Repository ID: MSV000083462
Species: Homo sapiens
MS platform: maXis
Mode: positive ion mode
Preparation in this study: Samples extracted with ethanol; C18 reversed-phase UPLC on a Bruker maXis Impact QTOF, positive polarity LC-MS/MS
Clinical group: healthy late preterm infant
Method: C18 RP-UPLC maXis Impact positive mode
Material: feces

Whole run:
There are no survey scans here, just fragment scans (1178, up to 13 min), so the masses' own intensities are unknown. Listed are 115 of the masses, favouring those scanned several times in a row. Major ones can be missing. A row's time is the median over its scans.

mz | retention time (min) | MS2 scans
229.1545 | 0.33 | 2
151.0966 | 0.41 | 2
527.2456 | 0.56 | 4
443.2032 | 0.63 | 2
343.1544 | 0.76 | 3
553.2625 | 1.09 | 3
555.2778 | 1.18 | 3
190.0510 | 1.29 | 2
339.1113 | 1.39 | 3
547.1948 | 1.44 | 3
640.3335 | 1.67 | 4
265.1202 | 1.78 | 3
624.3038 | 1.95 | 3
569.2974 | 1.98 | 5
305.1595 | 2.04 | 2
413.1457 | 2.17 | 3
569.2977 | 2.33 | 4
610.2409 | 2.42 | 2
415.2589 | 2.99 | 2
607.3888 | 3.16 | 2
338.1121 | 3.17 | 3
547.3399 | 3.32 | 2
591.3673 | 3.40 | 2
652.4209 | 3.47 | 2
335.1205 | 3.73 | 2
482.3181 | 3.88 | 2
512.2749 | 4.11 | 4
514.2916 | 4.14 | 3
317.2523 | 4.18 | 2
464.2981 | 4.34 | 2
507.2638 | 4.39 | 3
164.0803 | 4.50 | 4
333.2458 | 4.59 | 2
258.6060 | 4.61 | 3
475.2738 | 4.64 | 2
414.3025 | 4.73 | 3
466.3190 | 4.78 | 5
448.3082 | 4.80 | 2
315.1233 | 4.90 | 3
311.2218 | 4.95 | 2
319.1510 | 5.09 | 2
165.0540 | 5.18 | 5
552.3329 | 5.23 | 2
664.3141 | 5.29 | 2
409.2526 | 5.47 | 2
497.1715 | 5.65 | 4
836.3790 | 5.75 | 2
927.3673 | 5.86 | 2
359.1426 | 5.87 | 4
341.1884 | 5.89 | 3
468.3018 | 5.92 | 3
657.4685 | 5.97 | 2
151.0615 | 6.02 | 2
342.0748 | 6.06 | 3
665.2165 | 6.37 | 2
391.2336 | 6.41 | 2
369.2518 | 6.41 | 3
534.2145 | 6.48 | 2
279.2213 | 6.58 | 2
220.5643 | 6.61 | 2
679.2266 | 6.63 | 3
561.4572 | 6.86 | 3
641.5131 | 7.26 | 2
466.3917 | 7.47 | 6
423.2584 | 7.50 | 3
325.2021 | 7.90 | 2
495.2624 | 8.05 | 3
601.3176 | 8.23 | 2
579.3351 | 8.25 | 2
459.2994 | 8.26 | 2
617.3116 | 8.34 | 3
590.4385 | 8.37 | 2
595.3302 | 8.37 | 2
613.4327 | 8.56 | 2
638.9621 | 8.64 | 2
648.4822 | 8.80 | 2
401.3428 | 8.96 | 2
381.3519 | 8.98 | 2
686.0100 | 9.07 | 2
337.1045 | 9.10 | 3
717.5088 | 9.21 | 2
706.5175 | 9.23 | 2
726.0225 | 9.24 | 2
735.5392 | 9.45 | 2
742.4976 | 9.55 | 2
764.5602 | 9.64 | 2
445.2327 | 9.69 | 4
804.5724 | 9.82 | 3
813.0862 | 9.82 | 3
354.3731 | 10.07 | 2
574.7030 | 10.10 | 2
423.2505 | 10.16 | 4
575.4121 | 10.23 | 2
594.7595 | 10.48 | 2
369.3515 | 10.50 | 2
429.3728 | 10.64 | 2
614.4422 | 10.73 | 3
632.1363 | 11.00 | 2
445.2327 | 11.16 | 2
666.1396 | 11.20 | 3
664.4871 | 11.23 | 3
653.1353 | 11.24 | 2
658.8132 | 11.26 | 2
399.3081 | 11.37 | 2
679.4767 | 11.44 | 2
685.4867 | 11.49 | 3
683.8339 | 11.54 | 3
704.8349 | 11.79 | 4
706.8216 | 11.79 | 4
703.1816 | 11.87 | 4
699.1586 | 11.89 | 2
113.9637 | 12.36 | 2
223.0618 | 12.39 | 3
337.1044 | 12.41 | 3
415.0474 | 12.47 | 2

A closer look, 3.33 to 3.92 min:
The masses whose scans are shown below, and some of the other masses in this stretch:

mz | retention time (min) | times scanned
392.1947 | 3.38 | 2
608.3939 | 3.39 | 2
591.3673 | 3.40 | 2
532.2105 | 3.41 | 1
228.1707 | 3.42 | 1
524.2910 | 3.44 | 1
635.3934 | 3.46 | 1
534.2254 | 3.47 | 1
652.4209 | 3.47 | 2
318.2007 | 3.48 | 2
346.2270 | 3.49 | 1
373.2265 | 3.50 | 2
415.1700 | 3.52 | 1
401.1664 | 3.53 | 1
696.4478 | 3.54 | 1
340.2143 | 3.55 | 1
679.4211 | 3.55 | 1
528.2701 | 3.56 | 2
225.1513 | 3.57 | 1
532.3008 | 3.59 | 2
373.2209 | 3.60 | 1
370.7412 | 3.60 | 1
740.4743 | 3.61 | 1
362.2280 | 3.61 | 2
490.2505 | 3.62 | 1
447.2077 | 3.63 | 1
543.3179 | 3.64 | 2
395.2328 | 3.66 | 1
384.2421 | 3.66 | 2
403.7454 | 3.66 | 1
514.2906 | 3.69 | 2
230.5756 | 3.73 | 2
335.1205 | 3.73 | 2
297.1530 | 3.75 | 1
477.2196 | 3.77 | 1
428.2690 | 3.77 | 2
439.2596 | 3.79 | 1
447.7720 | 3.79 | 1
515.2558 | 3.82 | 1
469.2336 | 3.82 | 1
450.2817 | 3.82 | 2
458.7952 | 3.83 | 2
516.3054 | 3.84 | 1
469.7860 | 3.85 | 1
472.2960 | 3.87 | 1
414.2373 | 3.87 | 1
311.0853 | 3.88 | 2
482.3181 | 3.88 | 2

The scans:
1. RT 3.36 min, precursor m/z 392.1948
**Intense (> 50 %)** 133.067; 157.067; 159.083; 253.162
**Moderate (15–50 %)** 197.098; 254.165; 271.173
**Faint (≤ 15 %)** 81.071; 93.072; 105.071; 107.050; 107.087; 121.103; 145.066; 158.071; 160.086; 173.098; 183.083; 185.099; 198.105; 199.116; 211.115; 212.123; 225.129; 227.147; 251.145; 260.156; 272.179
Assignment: Best ion formula, uncertain: C21H30NO4S+. A better scan would help confirm this. (p = 0.84).
Peak formulas, by exact mass:
- 81.071 C6H9+
- 107.050 C7H7O+
- 107.087 C8H11+
- 145.066 C10H9O+
- 173.098 C12H13O+
- 183.083 C10H15OS+
- 185.099 C10H17OS+
- 199.116 C11H19OS+
- 211.115 C12H19OS+
- 225.129 C16H17O+
- 227.147 C13H23OS+

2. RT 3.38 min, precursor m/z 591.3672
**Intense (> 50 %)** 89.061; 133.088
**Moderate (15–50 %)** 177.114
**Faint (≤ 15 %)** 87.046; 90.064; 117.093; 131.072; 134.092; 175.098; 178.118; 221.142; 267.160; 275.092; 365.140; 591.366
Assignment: Tentatively HO-PEG13-OH, OCCOCCOCCOCCOCCOCCOCCOCCOCCOCCOCCOCCOCCO (C26H54O14, [M+H]+). A better scan would help confirm this. (p = 0.70).
Peak formulas, by exact mass:
- 87.046 C4H7O2+
- 89.061 C4H9O2+
- 131.072 C6H11O3+
- 133.088 C6H13O3+
- 175.098 C8H15O4+
- 177.114 C8H17O4+
- 221.142 C10H21O5+
- 275.092 C15H15O5+
- 591.366 C26H55O14+ (precursor)
Ranked candidates for C26H54O14 [M+H]+:
- HO-PEG13-OH, OCCOCCOCCOCCOCCOCCOCCOCCOCCOCCOCCOCCOCCO, p=70%
- something else, p=30%

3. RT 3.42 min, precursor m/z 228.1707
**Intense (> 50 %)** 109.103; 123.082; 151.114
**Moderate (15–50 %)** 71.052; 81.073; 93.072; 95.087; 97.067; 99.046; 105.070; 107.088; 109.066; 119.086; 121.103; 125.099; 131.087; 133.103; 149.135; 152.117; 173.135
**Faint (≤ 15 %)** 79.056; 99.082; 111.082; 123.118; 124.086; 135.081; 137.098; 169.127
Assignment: C13H23O3+; most likely C13H22O3 as [M+H]+. No structure assigned. The selected precursor is its M+1 isotope peak. (p = 0.71)

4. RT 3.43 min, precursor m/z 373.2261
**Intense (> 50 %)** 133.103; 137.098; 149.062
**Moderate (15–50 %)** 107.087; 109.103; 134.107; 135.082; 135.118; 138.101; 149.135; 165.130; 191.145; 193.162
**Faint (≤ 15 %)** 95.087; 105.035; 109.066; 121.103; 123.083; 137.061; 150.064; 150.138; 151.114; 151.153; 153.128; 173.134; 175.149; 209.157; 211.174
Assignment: C19H33O7+; most likely C19H32O7 as [M+H]+. No structure assigned. (p = 0.93).
Peak formulas, by exact mass:
- 95.087 C7H11+
- 105.035 C7H5O+
- 107.087 C8H11+
- 109.066 C7H9O+
- 109.103 C8H13+
- 121.103 C9H13+
- 123.083 C8H11O+
- 133.103 C10H13+
- 135.082 C9H11O+
- 135.118 C10H15+
- 137.061 C8H9O2+
- 137.098 C9H13O+
- 149.062 C9H9O2+
- 149.135 C11H17+
- 151.114 C10H15O+
- 153.128 C10H17O+
- 165.130 C11H17O+
- 173.134 C13H17+
- 175.149 C13H19+
- 191.145 C13H19O+
- 193.162 C13H21O+

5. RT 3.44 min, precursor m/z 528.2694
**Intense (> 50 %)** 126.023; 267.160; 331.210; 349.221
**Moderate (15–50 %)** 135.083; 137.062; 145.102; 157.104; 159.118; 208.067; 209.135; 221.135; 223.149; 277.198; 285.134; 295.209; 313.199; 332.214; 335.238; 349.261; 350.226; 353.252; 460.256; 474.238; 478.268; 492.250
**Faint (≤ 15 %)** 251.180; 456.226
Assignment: Best ion formula, uncertain: C26H42NO8S+. A better scan would help confirm this. (p = 0.73).
Peak formulas, by exact mass:
- 126.023 C2H8NO3S+
- 145.102 C11H13+
- 159.118 C12H15+
- 208.067 C7H14NO4S+
- 223.149 C17H19+
- 251.180 C19H23+
- 267.160 C15H23O4+
- 456.226 C26H34NO4S+
- 474.238 C26H36NO5S+

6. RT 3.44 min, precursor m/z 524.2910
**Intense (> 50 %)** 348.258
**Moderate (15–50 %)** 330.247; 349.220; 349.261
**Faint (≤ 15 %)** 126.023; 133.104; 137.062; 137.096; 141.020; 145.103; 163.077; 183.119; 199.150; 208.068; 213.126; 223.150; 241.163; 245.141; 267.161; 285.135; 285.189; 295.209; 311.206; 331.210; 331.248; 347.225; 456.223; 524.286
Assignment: Best ion formula, uncertain: C27H42NO9+. A better scan would help confirm this. (p = 0.74).
Peak formulas, by exact mass:
- 137.062 C8H9O2+
- 137.096 C9H13O+
- 141.020 C6H5O4+
- 145.103 C11H13+
- 163.077 C10H11O2+
- 183.119 C14H15+
- 199.150 C15H19+
- 213.126 C15H17O+
- 223.150 C17H19+
- 245.141 C12H21O5+
- 267.161 C15H23O4+
- 285.135 C14H21O6+
- 285.189 C19H25O2+
- 311.206 C14H31O7+
- 330.247 C21H32NO2+
- 347.225 C21H31O4+
- 348.258 C21H34NO3+
- 456.223 C22H34NO9+
- 524.286 C27H42NO9+ (precursor)

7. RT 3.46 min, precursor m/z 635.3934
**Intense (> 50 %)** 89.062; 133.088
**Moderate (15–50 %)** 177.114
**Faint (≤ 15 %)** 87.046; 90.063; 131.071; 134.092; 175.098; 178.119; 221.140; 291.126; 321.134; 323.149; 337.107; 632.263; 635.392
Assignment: Tentatively HO-PEG14-OH, OCCOCCOCCOCCOCCOCCOCCOCCOCCOCCOCCOCCOCCOCCO (C28H58O15, [M+H]+). A better scan would help confirm this. (p = 0.55).
Peak formulas, by exact mass:
- 87.046 C4H7O2+
- 89.062 C4H9O2+
- 131.071 C6H11O3+
- 133.088 C6H13O3+
- 175.098 C8H15O4+
- 177.114 C8H17O4+
- 221.140 C10H21O5+
- 321.134 C17H21O6+
- 635.392 C28H59O15+ (precursor)
Ranked candidates for C28H58O15 [M+H]+:
- HO-PEG14-OH, OCCOCCOCCOCCOCCOCCOCCOCCOCCOCCOCCOCCOCCOCCO, p=55%
- something else, p=45%

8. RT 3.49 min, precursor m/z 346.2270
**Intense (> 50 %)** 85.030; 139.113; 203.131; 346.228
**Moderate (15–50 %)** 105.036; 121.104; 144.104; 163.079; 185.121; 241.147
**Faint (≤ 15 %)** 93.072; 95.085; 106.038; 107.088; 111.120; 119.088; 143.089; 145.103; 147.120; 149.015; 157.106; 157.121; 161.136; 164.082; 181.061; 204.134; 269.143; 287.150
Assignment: Probably CAR 10:1;O2, C17H31NO6, as [M+H]+. (p = 0.74).
Peak formulas, by exact mass:
- 85.030 C4H5O2+
- 93.072 C7H9+
- 95.085 C7H11+
- 119.088 C9H11+
- 139.113 C9H15O+
- 144.104 C7H14NO2+
- 145.103 C11H13+
- 157.121 C9H17O2+
- 287.150 C14H23O6+

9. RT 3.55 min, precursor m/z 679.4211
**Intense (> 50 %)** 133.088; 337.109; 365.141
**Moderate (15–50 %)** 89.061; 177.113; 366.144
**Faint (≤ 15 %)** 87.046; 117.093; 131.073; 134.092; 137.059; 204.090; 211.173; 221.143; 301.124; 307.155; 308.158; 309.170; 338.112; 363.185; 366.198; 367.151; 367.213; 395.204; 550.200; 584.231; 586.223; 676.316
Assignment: Best ion formula, uncertain: C30H63O16+. A better scan would help confirm this.

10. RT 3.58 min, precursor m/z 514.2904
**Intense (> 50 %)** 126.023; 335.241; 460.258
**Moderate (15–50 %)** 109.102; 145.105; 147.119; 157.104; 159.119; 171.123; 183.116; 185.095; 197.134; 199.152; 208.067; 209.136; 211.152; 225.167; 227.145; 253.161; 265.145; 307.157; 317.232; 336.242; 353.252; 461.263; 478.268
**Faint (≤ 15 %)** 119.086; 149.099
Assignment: C26H44NO7S+; most likely C26H43NO7S as [M+H]+. No structure assigned. A better scan would help confirm this. (p = 0.70).
Peak formulas, by exact mass:
- 109.102 C8H13+
- 119.086 C9H11+
- 126.023 C2H8NO3S+
- 145.105 C8H17S+
- 149.099 C7H17OS+
- 157.104 C9H17S+
- 171.123 C10H19S+
- 183.116 C14H15+
- 185.095 C13H13O+
- 199.152 C12H23S+
- 208.067 C7H14NO4S+
- 209.136 C13H21S+
- 211.152 C13H23S+
- 265.145 C15H21O4+
- 460.258 C26H38NO4S+
- 478.268 C26H40NO5S+
Ranked candidates for C26H43NO7S [M+H]+:
- 7-oxo-taurodeoxycholate, CC(CCC(=O)NCCS(=O)(=O)O)C1CCC2C3C(=O)CC4CC(O)CCC4(C)C3CC(O)C12C, p=9%
- CC(CCC(=O)NCCS(=O)(=O)O)C1CCC2C3C(=O)C(O)C4CC(O)CCC4(C)C3CCC12C (in silico), p=5%
- something else, p=86%

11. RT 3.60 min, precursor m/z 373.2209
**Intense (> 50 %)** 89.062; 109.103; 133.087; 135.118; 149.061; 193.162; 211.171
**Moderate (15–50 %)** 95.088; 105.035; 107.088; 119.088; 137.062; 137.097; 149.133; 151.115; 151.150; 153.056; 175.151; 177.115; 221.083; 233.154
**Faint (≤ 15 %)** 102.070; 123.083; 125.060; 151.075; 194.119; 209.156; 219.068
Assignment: C19H33O7+; most likely C19H32O7 as [M+H]+. No structure assigned. (p = 0.97).
Peak formulas, by exact mass:
- 89.062 C4H9O2+
- 105.035 C7H5O+
- 109.103 C8H13+
- 119.088 C9H11+
- 123.083 C8H11O+
- 125.060 C7H9O2+
- 133.087 C6H13O3+
- 135.118 C10H15+
- 137.097 C9H13O+
- 149.061 C9H9O2+
- 149.133 C11H17+
- 151.075 C9H11O2+
- 151.150 C11H19+
- 153.056 C8H9O3+
- 177.115 C8H17O4+
- 193.162 C13H21O+
- 209.156 C13H21O2+
- 211.171 C13H23O2+

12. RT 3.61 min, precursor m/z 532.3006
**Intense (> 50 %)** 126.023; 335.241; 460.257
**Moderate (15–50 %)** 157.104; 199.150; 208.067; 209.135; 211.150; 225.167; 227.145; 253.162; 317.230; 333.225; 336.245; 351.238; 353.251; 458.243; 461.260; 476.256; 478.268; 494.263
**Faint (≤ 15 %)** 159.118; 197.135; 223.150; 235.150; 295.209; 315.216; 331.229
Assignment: C26H46NO8S+; most likely C26H45NO8S as [M+H]+. No structure assigned. A better scan would help confirm this. (p = 0.77).
Peak formulas, by exact mass:
- 126.023 C2H8NO3S+
- 157.104 C9H17S+
- 159.118 C12H15+
- 199.150 C15H19+
- 208.067 C7H14NO4S+
- 225.167 C14H25S+
- 315.216 C17H31O5+
- 460.257 C26H38NO4S+
- 478.268 C26H40NO5S+
Ranked candidates for C26H45NO8S [M+H]+:
- CC(CCC(=O)NCCS(=O)(=O)O)C1CCC2C3C(O)CC4C(O)C(O)CCC4(C)C3CC(O)C12C, p=4%
- CC(CCC(=O)NCCS(=O)(=O)O)C1CCC2C3C(O)C(O)C4CC(O)CCC4(C)C3CC(O)C12C (in silico), p=3%
- CC(CCC(=O)NCCS(=O)(=O)O)C1CCC2(O)C3C(O)CC4CC(O)CC(O)C4(C)C3CCC12C, p=3%
- something else, p=90%

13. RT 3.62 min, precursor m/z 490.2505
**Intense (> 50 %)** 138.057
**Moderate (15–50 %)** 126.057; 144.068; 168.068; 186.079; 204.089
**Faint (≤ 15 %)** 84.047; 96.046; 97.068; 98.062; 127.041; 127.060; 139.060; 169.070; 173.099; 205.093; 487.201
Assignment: C26H36NO8+; most likely C26H35NO8 as [M+H]+. No structure assigned. (p = 0.97).
Peak formulas, by exact mass:
- 126.057 C6H8NO2+
- 138.057 C7H8NO2+
- 144.068 C6H10NO3+
- 168.068 C8H10NO3+
- 186.079 C8H12NO4+
- 204.089 C8H14NO5+
Ranked candidates for C26H35NO8 [M+H]+:
- CC(=O)NC1C(OC2CC(=O)C3(C)CCC4c5ccc(O)cc5CCC4C23)OC(CO)C(O)C1O, p=17%
- CC(=O)NC1C(OC2CC3C4CCc5cc(O)ccc5C4CCC3(C)C2=O)OC(CO)C(O)C1O (in silico), p=6%
- something else, p=77%

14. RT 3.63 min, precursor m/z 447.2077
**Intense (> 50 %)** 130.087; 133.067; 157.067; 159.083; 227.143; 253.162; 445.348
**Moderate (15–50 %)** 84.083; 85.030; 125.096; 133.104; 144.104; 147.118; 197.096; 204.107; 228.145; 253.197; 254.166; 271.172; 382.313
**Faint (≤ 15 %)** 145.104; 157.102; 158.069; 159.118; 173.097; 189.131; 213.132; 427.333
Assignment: Best ion formula, uncertain: C24H31O8+. A better scan would help confirm this. (p = 0.77).
Peak formulas, by exact mass:
- 85.030 C4H5O2+
- 125.096 C8H13O+
- 147.118 C11H15+
- 157.067 C11H9O+
- 157.102 C12H13+
- 159.083 C11H11O+
- 159.118 C12H15+
- 173.097 C12H13O+
- 197.096 C14H13O+
- 227.143 C16H19O+
- 253.162 C18H21O+
- 253.197 C19H25+
- 271.172 C18H23O2+
Ranked candidates:
- Estrone-3-(beta-D-glucuronide), CC12CCC3c4ccc(OC5OC(C(=O)O)C(O)C(O)C5O)cc4CCC3C1CCC2=O as [M+H]+, p=28%
- 16-Glucuronide-estriol, CC12CCC3c4ccc(O)cc4CCC3C1CC(OC1OC(C(=O)O)C(O)C(O)C1O)C2O as [M+H-H2O]+, p=8%
- something else, p=64%

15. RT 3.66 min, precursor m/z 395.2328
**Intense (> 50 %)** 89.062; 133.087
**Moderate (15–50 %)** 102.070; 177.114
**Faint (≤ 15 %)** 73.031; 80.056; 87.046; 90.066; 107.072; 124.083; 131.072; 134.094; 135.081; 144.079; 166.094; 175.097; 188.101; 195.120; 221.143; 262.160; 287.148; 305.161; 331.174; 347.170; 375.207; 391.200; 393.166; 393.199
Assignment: Reads as magnesium adduct ion (MgC18H33N3O5+). (p = 0.52)

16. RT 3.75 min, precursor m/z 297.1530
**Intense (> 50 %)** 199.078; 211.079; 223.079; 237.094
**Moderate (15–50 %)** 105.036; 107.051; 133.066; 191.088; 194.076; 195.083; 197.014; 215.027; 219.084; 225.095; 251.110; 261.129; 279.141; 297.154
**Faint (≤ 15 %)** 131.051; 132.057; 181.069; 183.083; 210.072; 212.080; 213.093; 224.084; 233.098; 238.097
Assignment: Reads as metal adduct ion. (p = 0.77)

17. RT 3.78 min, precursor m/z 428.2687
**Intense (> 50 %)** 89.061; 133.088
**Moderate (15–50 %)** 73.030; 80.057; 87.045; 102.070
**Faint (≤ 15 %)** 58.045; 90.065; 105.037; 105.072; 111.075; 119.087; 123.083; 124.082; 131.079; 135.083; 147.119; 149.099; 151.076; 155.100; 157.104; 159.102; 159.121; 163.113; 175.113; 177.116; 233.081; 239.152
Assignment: Best ion formula, uncertain: C22H38NO7+. The call may need more than this one scan. (p = 0.50).
Peak formulas, by exact mass:
- 73.030 C3H5O2+
- 87.045 C4H7O2+
- 89.061 C4H9O2+
- 105.072 C8H9+
- 119.087 C9H11+
- 133.088 C6H13O3+
- 135.083 C9H11O+
- 147.119 C11H15+
- 159.102 C8H15O3+
- 163.113 C11H15O+
- 233.081 C13H13O4+

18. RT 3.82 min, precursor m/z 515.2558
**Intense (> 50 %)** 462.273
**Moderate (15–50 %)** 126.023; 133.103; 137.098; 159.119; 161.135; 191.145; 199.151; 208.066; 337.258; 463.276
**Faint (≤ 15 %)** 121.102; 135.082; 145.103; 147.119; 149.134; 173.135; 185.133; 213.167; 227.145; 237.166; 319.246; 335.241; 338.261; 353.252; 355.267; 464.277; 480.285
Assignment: Best ion formula, uncertain: C25H39O11+. A better scan would help confirm this.

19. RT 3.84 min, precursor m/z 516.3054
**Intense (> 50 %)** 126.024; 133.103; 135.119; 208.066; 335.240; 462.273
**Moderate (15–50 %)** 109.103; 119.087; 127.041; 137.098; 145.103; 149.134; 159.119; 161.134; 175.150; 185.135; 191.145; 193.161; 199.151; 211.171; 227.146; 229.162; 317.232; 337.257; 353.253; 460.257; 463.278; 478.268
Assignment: Tentatively taurohyocholic acid, CC(CCC(=O)NCCS(=O)(=O)O)C1CCC2C3C(O)C(O)C4CC(O)CCC4(C)C3CCC12C (C26H45NO7S, [M+H]+). (p = 0.63). Class: Steroids and steroid derivatives. A better scan would help confirm this.
Peak formulas, by exact mass:
- 109.103 C8H13+
- 119.087 C9H11+
- 126.024 C2H8NO3S+
- 127.041 C6H7O3+
- 135.119 C10H15+
- 137.098 C9H13O+
- 145.103 C11H13+
- 149.134 C11H17+
- 161.134 C12H17+
- 193.161 C13H21O+
- 208.066 C7H14NO4S+
- 211.171 C13H23O2+
- 229.162 C13H25OS+
- 462.273 C26H40NO4S+
Ranked candidates for C26H45NO7S [M+H]+:
- taurohyocholic acid, CC(CCC(=O)NCCS(=O)(=O)O)C1CCC2C3C(O)C(O)C4CC(O)CCC4(C)C3CCC12C, p=63%
- something else, p=37%

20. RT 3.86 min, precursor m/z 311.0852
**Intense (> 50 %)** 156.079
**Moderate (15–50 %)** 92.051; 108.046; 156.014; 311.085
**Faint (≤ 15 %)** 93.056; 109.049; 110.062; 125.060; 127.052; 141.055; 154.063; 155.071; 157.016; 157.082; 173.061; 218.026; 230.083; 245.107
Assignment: [M+H]+ of C12H14N4O4S; a weak lead is Sulfadimethoxine, COc1cc(NS(=O)(=O)c2ccc(N)cc2)nc(OC)n1 or something close to it. A better scan would help confirm this. (p = 0.63).
Peak formulas, by exact mass:
- 92.051 C6H6N+
- 108.046 C6H6NO+
- 127.052 C5H7N2O2+
- 155.071 C8H11O3+
- 156.014 C6H6NO2S+
- 245.107 C12H13N4O2+
- 311.085 C12H15N4O4S+ (precursor)
Ranked candidates for C12H14N4O4S [M+H]+:
- Sulfadimethoxine, COc1cc(NS(=O)(=O)c2ccc(N)cc2)nc(OC)n1, p=24%
- Sulfadoxine, COc1ncnc(NS(=O)(=O)c2ccc(N)cc2)c1OC, p=7%
- sulphamoprine, COc1cc(OC)nc(NS(=O)(=O)c2ccc(N)cc2)n1, p=3%
- something else, p=66%

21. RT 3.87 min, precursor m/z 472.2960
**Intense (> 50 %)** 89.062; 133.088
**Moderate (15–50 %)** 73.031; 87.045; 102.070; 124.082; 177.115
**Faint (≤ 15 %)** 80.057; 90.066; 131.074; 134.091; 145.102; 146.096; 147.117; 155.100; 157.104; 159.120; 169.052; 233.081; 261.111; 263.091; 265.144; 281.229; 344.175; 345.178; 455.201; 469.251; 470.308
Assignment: Best ion formula, uncertain: C24H42NO8+. A better scan would help confirm this. (p = 0.74).
Peak formulas, by exact mass:
- 87.045 C4H7O2+
- 89.062 C4H9O2+
- 133.088 C6H13O3+
- 145.102 C11H13+
- 146.096 C10H12N+
- 147.117 C11H15+
- 177.115 C8H17O4+
- 233.081 C13H13O4+
- 265.144 C15H21O4+
- 281.229 C21H29+
- 344.175 C16H26NO7+

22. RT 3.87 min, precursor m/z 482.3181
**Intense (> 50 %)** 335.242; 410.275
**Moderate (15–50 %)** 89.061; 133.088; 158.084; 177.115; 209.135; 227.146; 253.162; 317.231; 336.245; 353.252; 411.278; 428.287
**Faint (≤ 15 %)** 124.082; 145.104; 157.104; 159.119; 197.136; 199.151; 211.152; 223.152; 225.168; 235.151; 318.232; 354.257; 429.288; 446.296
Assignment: Best ion formula, uncertain: C26H44NO7+. (p = 0.54).
Peak formulas, by exact mass:
- 159.119 C12H15+
- 199.151 C15H19+
- 209.135 C16H17+
- 227.146 C16H19O+
- 235.151 C18H19+
- 253.162 C18H21O+
- 410.275 C26H36NO3+
- 446.296 C26H40NO5+
Ranked candidates for C26H43NO7 [M+H]+:
- CC(CCC(=O)NCC(=O)O)C1CCC2C3C(O)C(O)C4CC(O)CCC4(C)C3CC(O)C12C (in silico), p=7%
- CC(CCC(=O)NCC(=O)O)C1CCC2C3C(O)CC4C(O)C(O)CCC4(C)C3CC(O)C12C, p=5%
- something else, p=88%

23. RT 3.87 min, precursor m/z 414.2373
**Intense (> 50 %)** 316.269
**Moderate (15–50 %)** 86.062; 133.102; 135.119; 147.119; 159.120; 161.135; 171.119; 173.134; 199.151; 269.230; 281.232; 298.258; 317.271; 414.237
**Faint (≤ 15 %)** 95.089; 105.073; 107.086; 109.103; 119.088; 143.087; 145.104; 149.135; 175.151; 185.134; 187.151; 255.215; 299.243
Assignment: Best ion formula, uncertain: C21H36NO5S+. (p = 0.65).
Peak formulas, by exact mass:
- 86.062 C4H8NO+
- 105.073 C5H13S+
- 107.086 C8H11+
- 109.103 C8H13+
- 119.088 C6H15S+
- 133.102 C10H13+
- 135.119 C10H15+
- 143.087 C11H11+
- 145.104 C8H17S+
- 147.119 C11H15+
- 159.120 C9H19S+
- 173.134 C13H17+
- 175.151 C10H23S+
- 185.134 C14H17+
- 255.215 C16H31S+
- 281.232 C18H33S+
- 298.258 C18H36NS+
- 299.243 C18H35OS+

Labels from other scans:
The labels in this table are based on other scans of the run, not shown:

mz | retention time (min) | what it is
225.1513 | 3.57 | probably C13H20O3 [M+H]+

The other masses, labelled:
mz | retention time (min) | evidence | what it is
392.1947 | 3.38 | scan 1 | tentatively C21H30NO4S+
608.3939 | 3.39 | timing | probably [M+NH4]+ of the molecule that gives 591.3673 (tentatively HO-PEG13-OH), usually a lab contaminant
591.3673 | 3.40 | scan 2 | tentatively HO-PEG13-OH, C26H54O14 [M+H]+, usually a lab contaminant
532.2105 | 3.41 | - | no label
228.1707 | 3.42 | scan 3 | perhaps an isotope peak of C13H23O3+
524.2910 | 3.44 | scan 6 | tentatively C27H42NO9+
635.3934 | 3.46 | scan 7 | tentatively HO-PEG14-OH, C28H58O15 [M+H]+, usually a lab contaminant
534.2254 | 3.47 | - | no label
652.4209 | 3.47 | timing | probably [M+NH4]+ of the molecule that gives 635.3934 (tentatively HO-PEG14-OH), usually a lab contaminant
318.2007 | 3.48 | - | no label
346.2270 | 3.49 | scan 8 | likely CAR 10:1;O2, C17H31NO6 [M+H]+
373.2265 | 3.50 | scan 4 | probably C19H32O7 [M+H]+
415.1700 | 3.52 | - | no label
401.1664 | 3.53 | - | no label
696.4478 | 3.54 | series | probably an ethoxylated polymer, in a series with steps of C2H4O
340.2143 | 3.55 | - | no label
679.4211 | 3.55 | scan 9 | tentatively C30H63O16+, in a PEG-type series, so probably a contaminant
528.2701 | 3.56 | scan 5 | tentatively C26H42NO8S+
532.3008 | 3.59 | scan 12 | probably C26H45NO8S [M+H]+
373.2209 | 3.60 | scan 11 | probably C19H32O7 [M+H]+
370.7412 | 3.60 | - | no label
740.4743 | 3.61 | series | probably an ethoxylated polymer, in a series with steps of C2H4O
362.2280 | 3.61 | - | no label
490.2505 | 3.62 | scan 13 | probably C26H35NO8 [M+H]+
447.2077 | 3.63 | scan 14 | tentatively C24H31O8+
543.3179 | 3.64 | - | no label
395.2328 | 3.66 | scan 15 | probably a magnesium adduct ion
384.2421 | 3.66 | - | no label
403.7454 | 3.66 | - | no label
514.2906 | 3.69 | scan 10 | probably C26H43NO7S [M+H]+
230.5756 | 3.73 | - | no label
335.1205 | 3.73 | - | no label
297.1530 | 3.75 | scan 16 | probably a metal adduct ion
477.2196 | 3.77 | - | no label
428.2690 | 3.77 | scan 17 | tentatively C22H38NO7+
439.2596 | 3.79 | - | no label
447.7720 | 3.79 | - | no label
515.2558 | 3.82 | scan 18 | tentatively C25H39O11+
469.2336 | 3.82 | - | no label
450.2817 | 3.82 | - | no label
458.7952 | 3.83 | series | probably an ethoxylated polymer, in a series with steps of C2H4O
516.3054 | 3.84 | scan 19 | tentatively taurohyocholic acid, C26H45NO7S [M+H]+
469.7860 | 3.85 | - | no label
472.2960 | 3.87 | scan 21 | tentatively C24H42NO8+
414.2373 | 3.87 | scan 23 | tentatively C21H36NO5S+
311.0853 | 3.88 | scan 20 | tentatively Sulfadimethoxine or an isomer, C12H14N4O4S [M+H]+, often an added standard
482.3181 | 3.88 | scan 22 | tentatively C26H44NO7+

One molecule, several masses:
- At 3.40 min, 2 masses probably come from one molecule, tentatively HO-PEG13-OH (C26H54O14), usually a lab contaminant: 591.3673 [M+H]+ and 608.3939 [M+NH4]+.
- At 3.46 min, 2 masses probably come from one molecule, tentatively HO-PEG14-OH (C28H58O15), usually a lab contaminant: 635.3934 [M+H]+ and 652.4209 [M+NH4]+.